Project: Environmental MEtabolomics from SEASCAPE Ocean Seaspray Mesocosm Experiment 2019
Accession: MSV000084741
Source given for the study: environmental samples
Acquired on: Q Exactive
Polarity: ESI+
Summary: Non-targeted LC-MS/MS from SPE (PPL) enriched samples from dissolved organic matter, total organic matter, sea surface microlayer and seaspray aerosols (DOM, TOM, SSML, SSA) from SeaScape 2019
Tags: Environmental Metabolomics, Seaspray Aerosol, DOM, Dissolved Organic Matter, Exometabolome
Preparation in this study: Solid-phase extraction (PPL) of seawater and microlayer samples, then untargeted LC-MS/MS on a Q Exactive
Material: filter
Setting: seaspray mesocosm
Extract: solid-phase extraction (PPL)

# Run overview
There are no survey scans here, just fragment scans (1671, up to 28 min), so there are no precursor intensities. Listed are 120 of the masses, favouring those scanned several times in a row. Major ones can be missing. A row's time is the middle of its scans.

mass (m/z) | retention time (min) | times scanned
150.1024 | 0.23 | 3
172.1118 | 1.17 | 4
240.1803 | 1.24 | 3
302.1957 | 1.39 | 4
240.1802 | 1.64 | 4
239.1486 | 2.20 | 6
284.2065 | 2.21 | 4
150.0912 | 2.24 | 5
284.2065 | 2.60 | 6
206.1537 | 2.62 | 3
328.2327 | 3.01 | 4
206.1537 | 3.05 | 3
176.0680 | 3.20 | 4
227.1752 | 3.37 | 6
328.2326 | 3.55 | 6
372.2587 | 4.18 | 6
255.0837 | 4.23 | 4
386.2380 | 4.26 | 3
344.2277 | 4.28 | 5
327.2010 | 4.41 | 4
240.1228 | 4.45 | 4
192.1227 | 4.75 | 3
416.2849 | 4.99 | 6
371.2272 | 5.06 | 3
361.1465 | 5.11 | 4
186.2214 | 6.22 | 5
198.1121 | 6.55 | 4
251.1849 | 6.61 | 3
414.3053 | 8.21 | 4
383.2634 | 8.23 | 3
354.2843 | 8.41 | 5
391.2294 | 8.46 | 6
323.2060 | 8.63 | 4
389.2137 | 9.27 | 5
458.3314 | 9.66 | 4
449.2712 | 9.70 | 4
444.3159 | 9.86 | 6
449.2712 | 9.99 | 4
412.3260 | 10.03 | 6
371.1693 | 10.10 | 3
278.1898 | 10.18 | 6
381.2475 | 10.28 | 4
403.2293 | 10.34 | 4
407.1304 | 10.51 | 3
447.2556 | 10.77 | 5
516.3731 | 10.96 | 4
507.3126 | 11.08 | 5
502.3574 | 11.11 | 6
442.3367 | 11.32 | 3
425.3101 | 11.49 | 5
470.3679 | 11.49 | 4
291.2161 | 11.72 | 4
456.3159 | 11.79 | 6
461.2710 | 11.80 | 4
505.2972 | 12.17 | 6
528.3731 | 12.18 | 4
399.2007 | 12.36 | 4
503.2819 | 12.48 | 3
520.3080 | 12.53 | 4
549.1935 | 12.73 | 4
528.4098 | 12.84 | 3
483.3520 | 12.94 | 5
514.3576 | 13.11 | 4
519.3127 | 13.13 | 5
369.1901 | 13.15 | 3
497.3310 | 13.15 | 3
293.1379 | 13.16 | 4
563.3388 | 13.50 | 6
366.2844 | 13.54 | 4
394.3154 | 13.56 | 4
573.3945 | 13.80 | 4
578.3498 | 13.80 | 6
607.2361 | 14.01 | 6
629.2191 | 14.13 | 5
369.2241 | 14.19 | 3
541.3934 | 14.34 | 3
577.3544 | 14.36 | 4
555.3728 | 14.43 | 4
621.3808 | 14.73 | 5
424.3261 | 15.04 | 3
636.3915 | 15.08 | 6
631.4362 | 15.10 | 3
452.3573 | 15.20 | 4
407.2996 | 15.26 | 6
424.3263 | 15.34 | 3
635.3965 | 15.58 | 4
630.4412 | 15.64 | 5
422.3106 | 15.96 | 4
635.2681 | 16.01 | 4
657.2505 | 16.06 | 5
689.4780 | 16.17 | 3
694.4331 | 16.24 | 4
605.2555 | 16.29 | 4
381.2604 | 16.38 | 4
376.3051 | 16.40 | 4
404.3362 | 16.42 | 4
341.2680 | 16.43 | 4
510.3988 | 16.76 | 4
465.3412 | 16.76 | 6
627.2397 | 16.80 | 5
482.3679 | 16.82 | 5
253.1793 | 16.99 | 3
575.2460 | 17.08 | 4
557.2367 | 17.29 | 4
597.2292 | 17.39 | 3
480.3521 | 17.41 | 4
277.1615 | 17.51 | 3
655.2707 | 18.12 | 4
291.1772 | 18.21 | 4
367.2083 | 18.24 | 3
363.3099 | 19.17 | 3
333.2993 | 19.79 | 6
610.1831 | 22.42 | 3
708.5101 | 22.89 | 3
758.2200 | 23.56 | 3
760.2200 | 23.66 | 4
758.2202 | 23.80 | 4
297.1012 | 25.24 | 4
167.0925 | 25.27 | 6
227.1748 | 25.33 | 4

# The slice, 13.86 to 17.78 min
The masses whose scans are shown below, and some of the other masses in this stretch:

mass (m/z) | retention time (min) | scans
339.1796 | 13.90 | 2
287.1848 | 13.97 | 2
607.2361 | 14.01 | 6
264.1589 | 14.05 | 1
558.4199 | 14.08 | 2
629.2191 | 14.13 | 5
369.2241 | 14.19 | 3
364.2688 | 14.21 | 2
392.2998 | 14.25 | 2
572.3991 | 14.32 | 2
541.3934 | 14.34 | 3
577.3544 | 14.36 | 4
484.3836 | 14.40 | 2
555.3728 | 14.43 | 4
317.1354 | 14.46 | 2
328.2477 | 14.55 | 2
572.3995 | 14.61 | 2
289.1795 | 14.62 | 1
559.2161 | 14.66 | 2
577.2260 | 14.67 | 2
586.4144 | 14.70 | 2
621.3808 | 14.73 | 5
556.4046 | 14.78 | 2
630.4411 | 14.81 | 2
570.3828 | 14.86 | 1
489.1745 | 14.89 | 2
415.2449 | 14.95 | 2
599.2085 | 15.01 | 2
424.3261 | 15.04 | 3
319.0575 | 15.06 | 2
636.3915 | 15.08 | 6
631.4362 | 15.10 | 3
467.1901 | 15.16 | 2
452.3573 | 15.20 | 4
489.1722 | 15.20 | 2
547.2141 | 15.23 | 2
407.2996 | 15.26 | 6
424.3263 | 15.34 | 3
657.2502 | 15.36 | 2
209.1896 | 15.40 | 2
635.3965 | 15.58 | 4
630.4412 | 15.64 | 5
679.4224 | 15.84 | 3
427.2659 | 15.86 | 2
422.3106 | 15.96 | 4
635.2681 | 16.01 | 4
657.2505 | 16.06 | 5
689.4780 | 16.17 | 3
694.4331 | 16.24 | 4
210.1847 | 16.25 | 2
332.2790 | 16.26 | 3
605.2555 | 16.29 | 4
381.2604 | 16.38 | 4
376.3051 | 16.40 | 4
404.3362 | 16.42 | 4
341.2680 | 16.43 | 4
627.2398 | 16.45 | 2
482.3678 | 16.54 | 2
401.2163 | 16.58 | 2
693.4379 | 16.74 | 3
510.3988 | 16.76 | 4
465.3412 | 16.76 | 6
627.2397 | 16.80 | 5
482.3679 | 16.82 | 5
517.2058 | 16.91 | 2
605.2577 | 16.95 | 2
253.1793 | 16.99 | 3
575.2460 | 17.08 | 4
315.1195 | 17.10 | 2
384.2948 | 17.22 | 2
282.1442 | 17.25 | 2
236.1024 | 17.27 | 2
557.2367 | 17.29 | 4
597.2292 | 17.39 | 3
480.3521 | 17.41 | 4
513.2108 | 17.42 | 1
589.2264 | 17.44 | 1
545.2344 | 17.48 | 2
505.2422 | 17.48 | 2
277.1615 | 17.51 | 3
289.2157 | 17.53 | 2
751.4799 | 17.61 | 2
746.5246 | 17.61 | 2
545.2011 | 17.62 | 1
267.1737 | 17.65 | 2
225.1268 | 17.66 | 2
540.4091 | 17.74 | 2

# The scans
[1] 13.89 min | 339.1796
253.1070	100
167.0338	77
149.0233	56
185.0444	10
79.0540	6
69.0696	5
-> Ion C18H27O6+, likely [M+H]+ of C18H26O6; structure open. Class: Benzene and substituted derivatives.
Annotated peaks:
253.1070: C13H17O5+ (C5H10O lost)
185.0444: C8H9O5+
167.0338: C8H7O4+
149.0233: C8H5O3+
79.0540: C6H7+
69.0696: C5H9+
Ranked candidates for C18H26O6 [M+H]+:
bis(3-hydroxy-2,2-dimethylpropyl) benzene-1,4-dicarboxylate, CC(C)(CO)COC(=O)c1ccc(C(=O)OCC(C)(C)CO)cc1 (0.29)
bis(5-hydroxypentyl) benzene-1,4-dicarboxylate, O=C(OCCCCCO)c1ccc(C(=O)OCCCCCO)cc1 (0.19)
other (0.52)

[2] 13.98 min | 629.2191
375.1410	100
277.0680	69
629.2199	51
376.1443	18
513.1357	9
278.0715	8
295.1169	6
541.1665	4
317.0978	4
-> Ion C30H38NaO13+, likely [M+Na]+ of C30H38O13; structure open.
Annotated peaks:
629.2199: precursor
541.1665: C26H30NaO11+ (C4H8O2 lost)
513.1357: C24H26NaO11+
375.1410: C18H24NaO7+
317.0978: C15H18NaO6+
295.1169: C15H19O6+
277.0680: C12H14NaO6+

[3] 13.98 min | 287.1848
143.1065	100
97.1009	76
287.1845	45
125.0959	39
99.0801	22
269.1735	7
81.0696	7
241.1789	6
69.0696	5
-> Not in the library, but it fragments like Gemcabene (CC(C)(CCCCOCCCCC(C)(C)C(=O)O)C(=O)O) offset by -16.0313 = -CH4. Likely C15H26O5, observed as [M+H]+. The link is tentative.
Annotated peaks:
287.1845: precursor
241.1789: C14H25O3+ (CH2O2 lost)
143.1065: C8H15O2+
125.0959: C8H13O+
99.0801: C6H11O+
97.1009: C7H13+
81.0696: C6H9+
69.0696: C5H9+

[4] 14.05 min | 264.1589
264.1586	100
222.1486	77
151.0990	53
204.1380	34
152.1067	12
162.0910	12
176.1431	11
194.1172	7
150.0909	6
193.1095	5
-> Ion formula C15H22NO3+; adduct and structure open.
Annotated peaks:
264.1586: precursor
222.1486: C13H20NO2+ (C2H2O lost)
204.1380: C13H18NO+ (C2H4O2 lost)
194.1172: C11H16NO2+ (C4H6O lost)
176.1431: C12H18N+ (C3H4O3 lost)
162.0910: C10H12NO+
152.1067: C9H14NO+
151.0990: C9H13NO+•
150.0909: C9H12NO+

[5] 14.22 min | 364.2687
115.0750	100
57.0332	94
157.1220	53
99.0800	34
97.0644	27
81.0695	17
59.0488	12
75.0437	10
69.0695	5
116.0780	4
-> Ion C18H38NO6+, likely [M+NH4]+ of C18H34O6; structure open.
Annotated peaks:
157.1220: C9H17O2+
115.0750: C6H11O2+
99.0800: C6H11O+
97.0644: C6H9O+
81.0695: C6H9+
75.0437: C3H7O2+
69.0695: C5H9+
59.0488: C3H7O+
57.0332: C3H5O+

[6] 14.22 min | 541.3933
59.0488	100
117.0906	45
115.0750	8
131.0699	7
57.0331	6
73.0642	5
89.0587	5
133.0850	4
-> Formula C27H56O10, ion [M+H]+. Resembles PPG (9) (C(C)(COC(C)COC(C)COC(C)COC(C)COC(C)COC(C)CO)OCC(C)OCC(C)O) but not peak for peak; possibly an isomer. Compound class: Organic oxygen compounds / Organooxygen compounds.
Annotated peaks:
117.0906: C6H13O2+
115.0750: C6H11O2+
59.0488: C3H7O+
57.0331: C3H5O+

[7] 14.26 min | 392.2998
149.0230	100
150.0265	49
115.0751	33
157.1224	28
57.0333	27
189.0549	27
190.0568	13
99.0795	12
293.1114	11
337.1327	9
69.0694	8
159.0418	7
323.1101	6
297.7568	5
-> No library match. Formula: undetermined. By mass alone: 157.1224 C9H17O2+, 115.0751 C6H11O2+, 69.0694 C5H9+, 57.0333 C3H5O+.

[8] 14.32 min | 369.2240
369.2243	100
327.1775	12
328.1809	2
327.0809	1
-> Elutes with scan 5, and together they fit one molecule, C18H34O6, as [M+NH4]+ there and [M+Na]+ here. That would make the ion C18H34NaO6+.
Annotated peaks:
369.2243: precursor
327.1775: C15H28NaO6+ (C3H6 lost)

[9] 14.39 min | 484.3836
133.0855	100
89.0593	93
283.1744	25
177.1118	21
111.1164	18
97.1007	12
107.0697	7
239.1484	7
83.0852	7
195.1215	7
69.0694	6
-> Ion C24H54NO8+, likely [M+NH4]+ of C24H50O8; structure open.
Annotated peaks:
283.1744: C12H27O7+
239.1484: C10H23O6+
195.1215: C8H19O5+
177.1118: C8H17O4+
133.0855: C6H13O3+
111.1164: C8H15+
107.0697: C4H11O3+
97.1007: C7H13+
89.0593: C4H9O2+
83.0852: C6H11+
69.0694: C5H9+
Ranked candidates for C24H50O8 [M+NH4]+:
OCCCCCCCCCCCCOCCOCCOCCOCCOCCOCCO (0.26)
CCCCCCCCCCC(O)COCCOCCOCCOCCOCCOCCO (0.06)
other (0.68)

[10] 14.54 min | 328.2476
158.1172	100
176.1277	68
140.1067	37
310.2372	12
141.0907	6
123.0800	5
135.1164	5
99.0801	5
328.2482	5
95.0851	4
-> [M+H]+ of C18H33NO4; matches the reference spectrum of C1(=O)CCCCCCCC(C)OC(=O)CC(O)C(CC(C)C)N1.
Annotated peaks:
328.2482: precursor
310.2372: C18H32NO3+ (H2O lost)
176.1277: C8H18NO3+
158.1172: C8H16NO2+
140.1067: C8H14NO+
135.1164: C10H15+
123.0800: C8H11O+

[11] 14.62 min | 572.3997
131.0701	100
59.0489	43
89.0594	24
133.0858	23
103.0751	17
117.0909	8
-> Ion C27H58NO11+, likely [M+NH4]+ of C27H54O11; structure open.
Annotated peaks:
133.0858: C6H13O3+
131.0701: C6H11O3+
117.0909: C6H13O2+
103.0751: C5H11O2+
89.0594: C4H9O2+
59.0489: C3H7O+

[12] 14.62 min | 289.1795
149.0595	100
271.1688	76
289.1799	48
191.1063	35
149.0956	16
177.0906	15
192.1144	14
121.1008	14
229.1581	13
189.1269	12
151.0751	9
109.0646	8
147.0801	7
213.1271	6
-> Ion formula C18H25O3+; adduct and structure open.
Annotated peaks:
289.1799: precursor
271.1688: C18H23O2+ (H2O lost)
229.1581: C16H21O+ (C2H4O2 lost)
213.1271: C15H17O+ (C3H8O2 lost)
192.1144: C12H16O2+•
191.1063: C12H15O2+ (C6H10O lost)
189.1269: C13H17O+
177.0906: C11H13O2+
151.0751: C9H11O2+
149.0956: C10H13O+
149.0595: C9H9O2+
147.0801: C10H11O+
121.1008: C9H13+
109.0646: C7H9O+

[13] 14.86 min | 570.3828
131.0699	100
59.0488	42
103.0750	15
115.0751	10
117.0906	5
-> Tentative composition C27H56NO11+.
Annotated peaks:
131.0699: C6H11O3+
117.0906: C6H13O2+
115.0751: C6H11O2+
103.0750: C5H11O2+
59.0488: C3H7O+

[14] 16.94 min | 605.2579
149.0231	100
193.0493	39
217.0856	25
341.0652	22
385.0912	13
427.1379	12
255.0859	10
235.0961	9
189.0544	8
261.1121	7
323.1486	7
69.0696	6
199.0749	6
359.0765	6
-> Ion C31H41O12+, likely [M+H]+ of C31H40O12; structure open.
Annotated peaks:
427.1379: C23H23O8+
385.0912: C20H17O8+
341.0652: C18H13O7+
323.1486: C17H23O6+
261.1121: C15H17O4+
255.0859: C12H15O6+
235.0961: C13H15O4+
217.0856: C13H13O3+
199.0749: C13H11O2+
193.0493: C10H9O4+
189.0544: C11H9O3+
149.0231: C8H5O3+
69.0696: C5H9+

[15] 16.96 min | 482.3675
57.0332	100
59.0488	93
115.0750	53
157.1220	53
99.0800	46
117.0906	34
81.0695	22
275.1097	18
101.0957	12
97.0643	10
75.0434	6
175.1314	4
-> Ion C24H52NO8+, likely [M+NH4]+ of C24H48O8; structure open. Class: Organooxygen compounds.
Annotated peaks:
175.1314: C9H19O3+
157.1220: C9H17O2+
117.0906: C6H13O2+
115.0750: C6H11O2+
101.0957: C6H13O+
99.0800: C6H11O+
97.0643: C6H9O+
81.0695: C6H9+
75.0434: C3H7O2+
59.0488: C3H7O+
57.0332: C3H5O+
Ranked candidates for C24H48O8 [M+NH4]+:
C=CCOCC(C)OCC(C)OCC(C)OCC(C)OCC(C)OCC(C)OCC(C)O (in silico) (0.22)
other (0.78)

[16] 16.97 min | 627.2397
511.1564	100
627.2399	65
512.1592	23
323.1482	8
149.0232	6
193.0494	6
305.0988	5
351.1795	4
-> Ion C31H40NaO12+, likely [M+Na]+ of C31H40O12; structure open. Class: Benzene and substituted derivatives.
Annotated peaks:
627.2399: precursor
511.1564: C25H28NaO10+
351.1795: C19H27O6+
323.1482: C17H23O6+
305.0988: C14H18NaO6+
193.0494: C10H9O4+
149.0232: C8H5O3+

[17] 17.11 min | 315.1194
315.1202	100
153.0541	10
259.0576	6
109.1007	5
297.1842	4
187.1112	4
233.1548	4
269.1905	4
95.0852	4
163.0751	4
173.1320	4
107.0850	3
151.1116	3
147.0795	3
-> Tentative composition C16H20NaO5+. A better scan would help confirm this.
Annotated peaks:
315.1202: precursor
259.0576: C12H12NaO5+ (C4H8 lost)
187.1112: C13H15O+
173.1320: C13H17+
163.0751: C10H11O2+
153.0541: C8H9O3+
151.1116: C10H15O+
147.0795: C10H11O+
109.1007: C8H13+
107.0850: C8H11+
95.0852: C7H11+

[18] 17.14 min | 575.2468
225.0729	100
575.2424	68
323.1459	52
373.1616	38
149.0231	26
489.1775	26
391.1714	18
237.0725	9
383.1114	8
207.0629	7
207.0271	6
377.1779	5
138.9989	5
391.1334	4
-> Tentative composition C28H40NaO11+.
Annotated peaks:
575.2424: precursor
391.1714: C19H28NaO7+
377.1779: C15H30NaO9+
373.1616: C19H26NaO6+
323.1459: C15H24NaO6+
237.0725: C10H14NaO5+
225.0729: C9H14NaO5+
207.0629: C9H12NaO4+
149.0231: C8H5O3+
138.9989: C4H4NaO4+

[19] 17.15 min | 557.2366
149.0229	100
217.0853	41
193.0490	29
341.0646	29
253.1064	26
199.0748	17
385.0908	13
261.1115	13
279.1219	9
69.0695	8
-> Tentative composition C30H37O10+.
Annotated peaks:
385.0908: C20H17O8+
341.0646: C18H13O7+
279.1219: C15H19O5+
261.1115: C15H17O4+
253.1064: C13H17O5+
217.0853: C13H13O3+
199.0748: C13H11O2+
193.0490: C10H9O4+
149.0229: C8H5O3+
69.0695: C5H9+

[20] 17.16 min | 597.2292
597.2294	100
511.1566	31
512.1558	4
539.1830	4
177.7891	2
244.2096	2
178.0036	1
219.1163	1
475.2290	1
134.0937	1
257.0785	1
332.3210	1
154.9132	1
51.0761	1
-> Tentative composition C30H38NaO11+.
Annotated peaks:
597.2294: precursor
511.1566: C25H28NaO10+ (C5H10O lost)
257.0785: C13H14NaO4+
219.1163: C17H15+

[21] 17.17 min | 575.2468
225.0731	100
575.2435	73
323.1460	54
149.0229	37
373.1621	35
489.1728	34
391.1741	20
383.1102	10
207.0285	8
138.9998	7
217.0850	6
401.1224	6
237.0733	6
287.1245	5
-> Tentative composition C28H40NaO11+.
Annotated peaks:
575.2435: precursor
391.1741: C21H27O7+
383.1102: C19H20NaO7+
373.1621: C19H26NaO6+
323.1460: C15H24NaO6+
287.1245: C15H20NaO4+
237.0733: C10H14NaO5+
225.0731: C9H14NaO5+
217.0850: C13H13O3+
207.0285: C10H7O5+
149.0229: C8H5O3+
138.9998: C4H4NaO4+

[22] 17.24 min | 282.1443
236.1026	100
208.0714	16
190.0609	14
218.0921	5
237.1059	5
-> [M+H]+ of C13H19N3O4; best candidate, uncertain: CCOC(=O)C(=CNc1cc(C)nn1C)C(=O)OCC.
Annotated peaks:
236.1026: C11H14N3O3+ (C2H6O lost)
218.0921: C11H12N3O2+
208.0714: C9H10N3O3+ (C4H10O lost)
Ranked candidates for C13H19N3O4 [M+H]+:
CCOC(=O)C(=CNc1cc(C)nn1C)C(=O)OCC (0.52)
CCOC(=O)C(=CNc1ccnn1CC)C(=O)OCC (0.06)
CCOC(=O)Nc1cc(NC(=O)OCC)c(C)nc1C (0.05)
other (0.37)

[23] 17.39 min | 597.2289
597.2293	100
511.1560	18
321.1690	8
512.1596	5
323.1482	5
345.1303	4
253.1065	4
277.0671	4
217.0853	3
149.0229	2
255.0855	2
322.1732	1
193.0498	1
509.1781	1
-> Ion C30H38NaO11+, likely [M+Na]+ of C30H38O11; structure open. Another ion of the same compound would help confirm this.
Annotated peaks:
597.2293: precursor
511.1560: C25H28NaO10+ (C5H10O lost)
345.1303: C17H22NaO6+
323.1482: C17H23O6+
321.1690: C18H25O5+
277.0671: C12H14NaO6+
255.0855: C12H15O6+
253.1065: C13H17O5+
217.0853: C13H13O3+
193.0498: C10H9O4+
149.0229: C8H5O3+

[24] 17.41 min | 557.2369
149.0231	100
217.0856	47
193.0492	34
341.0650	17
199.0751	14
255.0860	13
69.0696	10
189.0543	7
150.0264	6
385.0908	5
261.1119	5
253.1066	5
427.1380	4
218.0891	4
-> Tentative composition C30H37O10+.
Annotated peaks:
427.1380: C23H23O8+
385.0908: C20H17O8+
341.0650: C18H13O7+
261.1119: C15H17O4+
255.0860: C12H15O6+
253.1066: C13H17O5+
217.0856: C13H13O3+
199.0751: C13H11O2+
193.0492: C10H9O4+
189.0543: C11H9O3+
149.0231: C8H5O3+
69.0696: C5H9+

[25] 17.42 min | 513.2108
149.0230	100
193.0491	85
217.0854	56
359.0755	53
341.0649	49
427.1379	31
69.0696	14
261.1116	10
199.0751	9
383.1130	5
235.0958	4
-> Tentative composition C28H33O9+.
Annotated peaks:
427.1379: C23H23O8+ (C5H10O lost)
359.0755: C18H15O8+
341.0649: C18H13O7+
261.1116: C15H17O4+
235.0958: C13H15O4+
217.0854: C13H13O3+
199.0751: C13H11O2+
193.0491: C10H9O4+
149.0230: C8H5O3+
69.0696: C5H9+

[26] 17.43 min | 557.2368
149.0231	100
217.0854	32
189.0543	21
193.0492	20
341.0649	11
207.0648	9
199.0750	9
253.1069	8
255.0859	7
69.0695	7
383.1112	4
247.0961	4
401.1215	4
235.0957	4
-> Tentative composition C30H37O10+.
Annotated peaks:
401.1215: C21H21O8+
383.1112: C21H19O7+
341.0649: C18H13O7+
255.0859: C12H15O6+
253.1069: C13H17O5+
247.0961: C14H15O4+
235.0957: C13H15O4+
217.0854: C13H13O3+
207.0648: C11H11O4+
199.0750: C13H11O2+
193.0492: C10H9O4+
189.0543: C11H9O3+
149.0231: C8H5O3+
69.0695: C5H9+

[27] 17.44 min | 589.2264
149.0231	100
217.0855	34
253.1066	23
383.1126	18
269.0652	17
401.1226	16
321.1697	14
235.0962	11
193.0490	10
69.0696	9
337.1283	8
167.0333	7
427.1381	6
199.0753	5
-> Ion C30H37O12+, likely [M+H]+ of C30H36O12; structure open.
Annotated peaks:
427.1381: C23H23O8+
401.1226: C21H21O8+
383.1126: C21H19O7+
337.1283: C17H21O7+
321.1697: C18H25O5+
269.0652: C12H13O7+
253.1066: C13H17O5+
235.0962: C13H15O4+
217.0855: C13H13O3+
199.0753: C13H11O2+
193.0490: C10H9O4+
167.0333: C8H7O4+
149.0231: C8H5O3+
69.0696: C5H9+

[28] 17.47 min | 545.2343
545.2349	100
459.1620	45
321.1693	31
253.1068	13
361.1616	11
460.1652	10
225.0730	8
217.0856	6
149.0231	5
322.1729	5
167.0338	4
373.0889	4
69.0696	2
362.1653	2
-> Ion C27H38NaO10+, likely [M+Na]+ of C27H38O10; structure open.
Annotated peaks:
545.2349: precursor
459.1620: C22H28NaO9+ (C5H10O lost)
373.0889: C17H18NaO8+
361.1616: C18H26NaO6+
321.1693: C18H25O5+
253.1068: C13H17O5+
225.0730: C9H14NaO5+
217.0856: C13H13O3+
167.0338: C8H7O4+
149.0231: C8H5O3+
69.0696: C5H9+

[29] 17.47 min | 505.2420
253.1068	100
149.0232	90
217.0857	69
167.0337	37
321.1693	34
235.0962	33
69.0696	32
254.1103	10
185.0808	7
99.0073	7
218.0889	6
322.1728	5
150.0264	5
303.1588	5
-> Comes out with scan 28, and the two masses fit one molecule, C27H38O10, as [M+Na]+ there and [M+H-H2O]+ here. The ion is then C27H37O9+.
Annotated peaks:
321.1693: C18H25O5+
303.1588: C18H23O4+
253.1068: C13H17O5+
235.0962: C13H15O4+
217.0857: C13H13O3+
185.0808: C9H13O4+
167.0337: C8H7O4+
149.0232: C8H5O3+
99.0073: C4H3O3+
69.0696: C5H9+

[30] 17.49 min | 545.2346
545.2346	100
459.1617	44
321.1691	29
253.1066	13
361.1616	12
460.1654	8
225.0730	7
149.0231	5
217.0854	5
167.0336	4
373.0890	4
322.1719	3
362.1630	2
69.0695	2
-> Ion C27H38NaO10+, likely [M+Na]+ of C27H38O10; structure open.
Annotated peaks:
545.2346: precursor
459.1617: C22H28NaO9+ (C5H10O lost)
373.0890: C17H18NaO8+
361.1616: C18H26NaO6+
321.1691: C18H25O5+
253.1066: C13H17O5+
225.0730: C9H14NaO5+
217.0854: C13H13O3+
167.0336: C8H7O4+
149.0231: C8H5O3+
69.0695: C5H9+

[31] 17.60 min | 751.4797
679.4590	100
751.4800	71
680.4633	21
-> Ion C36H72NaO14+, likely [M+Na]+ of C36H72O14; structure open. Class: Organooxygen compounds. Another ion of the same compound would help confirm this.

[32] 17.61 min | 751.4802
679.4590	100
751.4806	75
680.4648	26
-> Ion C36H72NaO14+, likely [M+Na]+ of C36H72O14; structure open. Class: Organooxygen compounds. Another ion of the same compound would help confirm this.

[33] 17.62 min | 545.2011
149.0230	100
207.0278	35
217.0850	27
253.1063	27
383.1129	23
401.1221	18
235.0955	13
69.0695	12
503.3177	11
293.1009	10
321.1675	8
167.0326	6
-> Tentative composition C28H33O11+.
Annotated peaks:
401.1221: C21H21O8+
293.1009: C15H17O6+
253.1063: C13H17O5+
235.0955: C13H15O4+
217.0850: C13H13O3+
207.0278: C10H7O5+
167.0326: C8H7O4+
149.0230: C8H5O3+
69.0695: C5H9+

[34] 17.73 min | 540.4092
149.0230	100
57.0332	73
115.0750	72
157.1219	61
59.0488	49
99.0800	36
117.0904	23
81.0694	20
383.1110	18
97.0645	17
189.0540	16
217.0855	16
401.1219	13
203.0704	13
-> Ion C27H58NO9+, likely [M+NH4]+ of C27H54O9; structure open. Class: Organooxygen compounds.
Annotated peaks:
217.0855: C13H13O3+
203.0704: C12H11O3+
189.0540: C11H9O3+
157.1219: C9H17O2+
149.0230: C8H5O3+
117.0904: C6H13O2+
115.0750: C6H11O2+
99.0800: C6H11O+
97.0645: C6H9O+
81.0694: C6H9+
59.0488: C3H7O+
57.0332: C3H5O+
Ranked candidates for C27H54O9 [M+NH4]+:
C=CCOCC(C)OCC(C)OCC(C)OCC(C)OCC(C)OCC(C)OCC(C)OCC(C)O (in silico) (0.19)
C=CCOC(C)COC(C)COC(C)COC(C)COC(C)COC(C)COC(C)COC(C)CO (in silico) (0.03)
other (0.78)

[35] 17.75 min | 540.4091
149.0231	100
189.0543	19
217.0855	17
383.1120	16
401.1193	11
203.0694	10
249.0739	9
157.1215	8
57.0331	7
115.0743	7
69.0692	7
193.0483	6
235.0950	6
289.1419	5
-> Ion C27H58NO9+, likely [M+NH4]+ of C27H54O9; structure open. Class: Organooxygen compounds. A better scan would help confirm this.
Annotated peaks:
235.0950: C13H15O4+
217.0855: C13H13O3+
203.0694: C12H11O3+
193.0483: C10H9O4+
189.0543: C11H9O3+
157.1215: C9H17O2+
149.0231: C8H5O3+
115.0743: C6H11O2+
69.0692: C5H9+
57.0331: C3H5O+
Ranked candidates for C27H54O9 [M+NH4]+:
C=CCOCC(C)OCC(C)OCC(C)OCC(C)OCC(C)OCC(C)OCC(C)OCC(C)O (in silico) (0.16)
other (0.84)

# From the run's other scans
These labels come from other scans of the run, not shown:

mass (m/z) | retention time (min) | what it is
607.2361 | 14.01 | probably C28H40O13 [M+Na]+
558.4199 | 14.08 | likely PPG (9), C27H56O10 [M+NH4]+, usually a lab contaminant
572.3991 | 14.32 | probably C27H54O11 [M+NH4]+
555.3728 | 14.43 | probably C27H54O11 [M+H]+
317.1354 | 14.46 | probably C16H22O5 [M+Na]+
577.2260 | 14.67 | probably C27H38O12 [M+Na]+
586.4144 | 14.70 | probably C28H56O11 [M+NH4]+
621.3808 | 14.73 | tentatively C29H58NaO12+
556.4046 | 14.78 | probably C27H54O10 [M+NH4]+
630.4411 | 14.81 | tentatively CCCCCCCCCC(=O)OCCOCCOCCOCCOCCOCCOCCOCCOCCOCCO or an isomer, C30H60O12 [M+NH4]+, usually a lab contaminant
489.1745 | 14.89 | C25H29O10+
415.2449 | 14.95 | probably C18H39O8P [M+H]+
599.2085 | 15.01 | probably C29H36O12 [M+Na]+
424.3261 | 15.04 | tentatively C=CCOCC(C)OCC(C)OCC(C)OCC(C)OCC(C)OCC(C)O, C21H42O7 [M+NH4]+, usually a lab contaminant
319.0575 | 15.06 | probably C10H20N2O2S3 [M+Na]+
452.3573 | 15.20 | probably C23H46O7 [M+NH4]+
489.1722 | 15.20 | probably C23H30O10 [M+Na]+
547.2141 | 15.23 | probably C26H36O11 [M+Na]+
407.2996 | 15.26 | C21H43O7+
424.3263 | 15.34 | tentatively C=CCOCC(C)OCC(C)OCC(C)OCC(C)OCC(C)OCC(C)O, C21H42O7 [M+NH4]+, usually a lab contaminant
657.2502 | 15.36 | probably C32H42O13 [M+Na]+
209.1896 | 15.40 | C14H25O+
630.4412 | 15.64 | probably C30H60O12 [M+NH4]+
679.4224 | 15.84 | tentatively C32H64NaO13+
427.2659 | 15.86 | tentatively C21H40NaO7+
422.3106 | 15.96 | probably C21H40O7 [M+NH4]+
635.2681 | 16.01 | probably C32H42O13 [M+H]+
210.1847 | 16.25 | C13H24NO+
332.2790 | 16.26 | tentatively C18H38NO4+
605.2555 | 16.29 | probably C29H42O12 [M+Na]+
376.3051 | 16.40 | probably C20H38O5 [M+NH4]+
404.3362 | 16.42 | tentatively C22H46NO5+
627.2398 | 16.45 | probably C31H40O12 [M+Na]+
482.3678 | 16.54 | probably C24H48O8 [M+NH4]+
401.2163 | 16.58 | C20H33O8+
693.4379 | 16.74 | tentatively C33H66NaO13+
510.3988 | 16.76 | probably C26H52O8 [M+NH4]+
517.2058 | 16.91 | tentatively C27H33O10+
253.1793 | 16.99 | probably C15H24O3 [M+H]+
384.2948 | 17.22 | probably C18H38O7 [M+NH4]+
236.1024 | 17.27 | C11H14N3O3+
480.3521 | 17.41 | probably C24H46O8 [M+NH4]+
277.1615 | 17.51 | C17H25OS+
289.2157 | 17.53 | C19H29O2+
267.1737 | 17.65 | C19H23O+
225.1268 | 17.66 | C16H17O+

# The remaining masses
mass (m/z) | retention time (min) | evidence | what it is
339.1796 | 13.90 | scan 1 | probably C18H26O6 [M+H]+
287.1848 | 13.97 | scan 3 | probably C15H26O5 [M+H]+
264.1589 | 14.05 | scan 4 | C15H22NO3+
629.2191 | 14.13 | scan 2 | probably C30H38O13 [M+Na]+
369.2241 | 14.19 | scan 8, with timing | probably [M+Na]+ of the molecule that gives 364.2688 (C18H34O6)
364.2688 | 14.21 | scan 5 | probably C18H34O6 [M+NH4]+
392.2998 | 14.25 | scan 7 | no label
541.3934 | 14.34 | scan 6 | tentatively PPG (9) or an isomer, C27H56O10 [M+H]+, usually a lab contaminant
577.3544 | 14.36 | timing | probably [M+Na]+ of the molecule that gives 555.3728 (C27H54O11)
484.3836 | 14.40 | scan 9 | probably C24H50O8 [M+NH4]+
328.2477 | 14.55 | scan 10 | putatively CC(C)CC1NC(=O)CCCCCCCC(C)OC(=O)CC1O, C18H33NO4 [M+H]+
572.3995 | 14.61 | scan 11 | probably C27H54O11 [M+NH4]+
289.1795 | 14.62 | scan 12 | C18H25O3+
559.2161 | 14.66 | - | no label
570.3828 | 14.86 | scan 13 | tentatively C27H56NO11+
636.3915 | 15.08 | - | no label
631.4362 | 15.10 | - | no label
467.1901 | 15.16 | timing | probably [M+H]+ of the molecule that gives 489.1722 (C23H30O10)
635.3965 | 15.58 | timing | probably [M+Na]+ of the molecule that gives 630.4412 (C30H60O12)
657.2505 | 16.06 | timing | probably [M+Na]+ of the molecule that gives 635.2681 (C32H42O13)
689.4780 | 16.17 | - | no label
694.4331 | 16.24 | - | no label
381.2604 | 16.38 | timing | probably [M+Na]+ of the molecule that gives 376.3051 (C20H38O5)
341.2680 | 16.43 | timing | probably [M+H-H2O]+ of the molecule that gives 376.3051 (C20H38O5)
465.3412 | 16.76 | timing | probably [M+H]+ of the molecule that gives 482.3679 (C24H48O8)
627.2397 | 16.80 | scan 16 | probably C31H40O12 [M+Na]+
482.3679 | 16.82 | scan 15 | probably C24H48O8 [M+NH4]+
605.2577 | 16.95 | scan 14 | probably C31H40O12 [M+H]+
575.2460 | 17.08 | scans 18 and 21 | tentatively C28H40NaO11+
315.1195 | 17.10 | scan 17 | tentatively C16H20NaO5+
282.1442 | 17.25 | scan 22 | tentatively CCOC(=O)C(=CNc1cc(C)nn1C)C(=O)OCC, C13H19N3O4 [M+H]+
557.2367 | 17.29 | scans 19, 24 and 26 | tentatively C30H37O10+
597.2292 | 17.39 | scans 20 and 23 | probably C30H38O11 [M+Na]+
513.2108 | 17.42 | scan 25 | tentatively C28H33O9+
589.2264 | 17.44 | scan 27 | probably C30H36O12 [M+H]+
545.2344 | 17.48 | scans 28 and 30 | probably C27H38O10 [M+Na]+
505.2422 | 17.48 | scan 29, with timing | probably [M+H-H2O]+ of the molecule that gives 545.2344 (C27H38O10)
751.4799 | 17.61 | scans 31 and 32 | probably C36H72O14 [M+Na]+
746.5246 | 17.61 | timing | probably [M+NH4]+ of the molecule that gives 751.4799 (C36H72O14)
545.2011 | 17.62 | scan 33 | tentatively C28H33O11+
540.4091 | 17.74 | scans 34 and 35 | probably C27H54O9 [M+NH4]+

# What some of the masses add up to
- At 14.21 min, 2 masses probably come from one molecule, C18H34O6: 364.2688 [M+NH4]+ and 369.2241 [M+Na]+.
- At 14.43 min, 2 masses probably come from one molecule, C27H54O11: 555.3728 [M+H]+ and 577.3544 [M+Na]+.
- At 15.20 min, 2 masses probably come from one molecule, C23H30O10: 489.1722 [M+Na]+ and 467.1901 [M+H]+.
- At 15.64 min, 2 masses probably come from one molecule, C30H60O12: 630.4412 [M+NH4]+ and 635.3965 [M+Na]+.
- At 16.01 min, 2 masses probably come from one molecule, C32H42O13: 635.2681 [M+H]+ and 657.2505 [M+Na]+.
- At 16.40 min, 3 masses probably come from one molecule, C20H38O5: 376.3051 [M+NH4]+, 381.2604 [M+Na]+ and 341.2680 [M+H-H2O]+.
- At 16.82 min, 2 masses probably come from one molecule, C24H48O8: 482.3679 [M+NH4]+ and 465.3412 [M+H]+.
- At 17.48 min, 2 masses probably come from one molecule, C27H38O10: 545.2344 [M+Na]+ and 505.2422 [M+H-H2O]+.
- At 17.61 min, 2 masses probably come from one molecule, C36H72O14: 751.4799 [M+Na]+ and 746.5246 [M+NH4]+.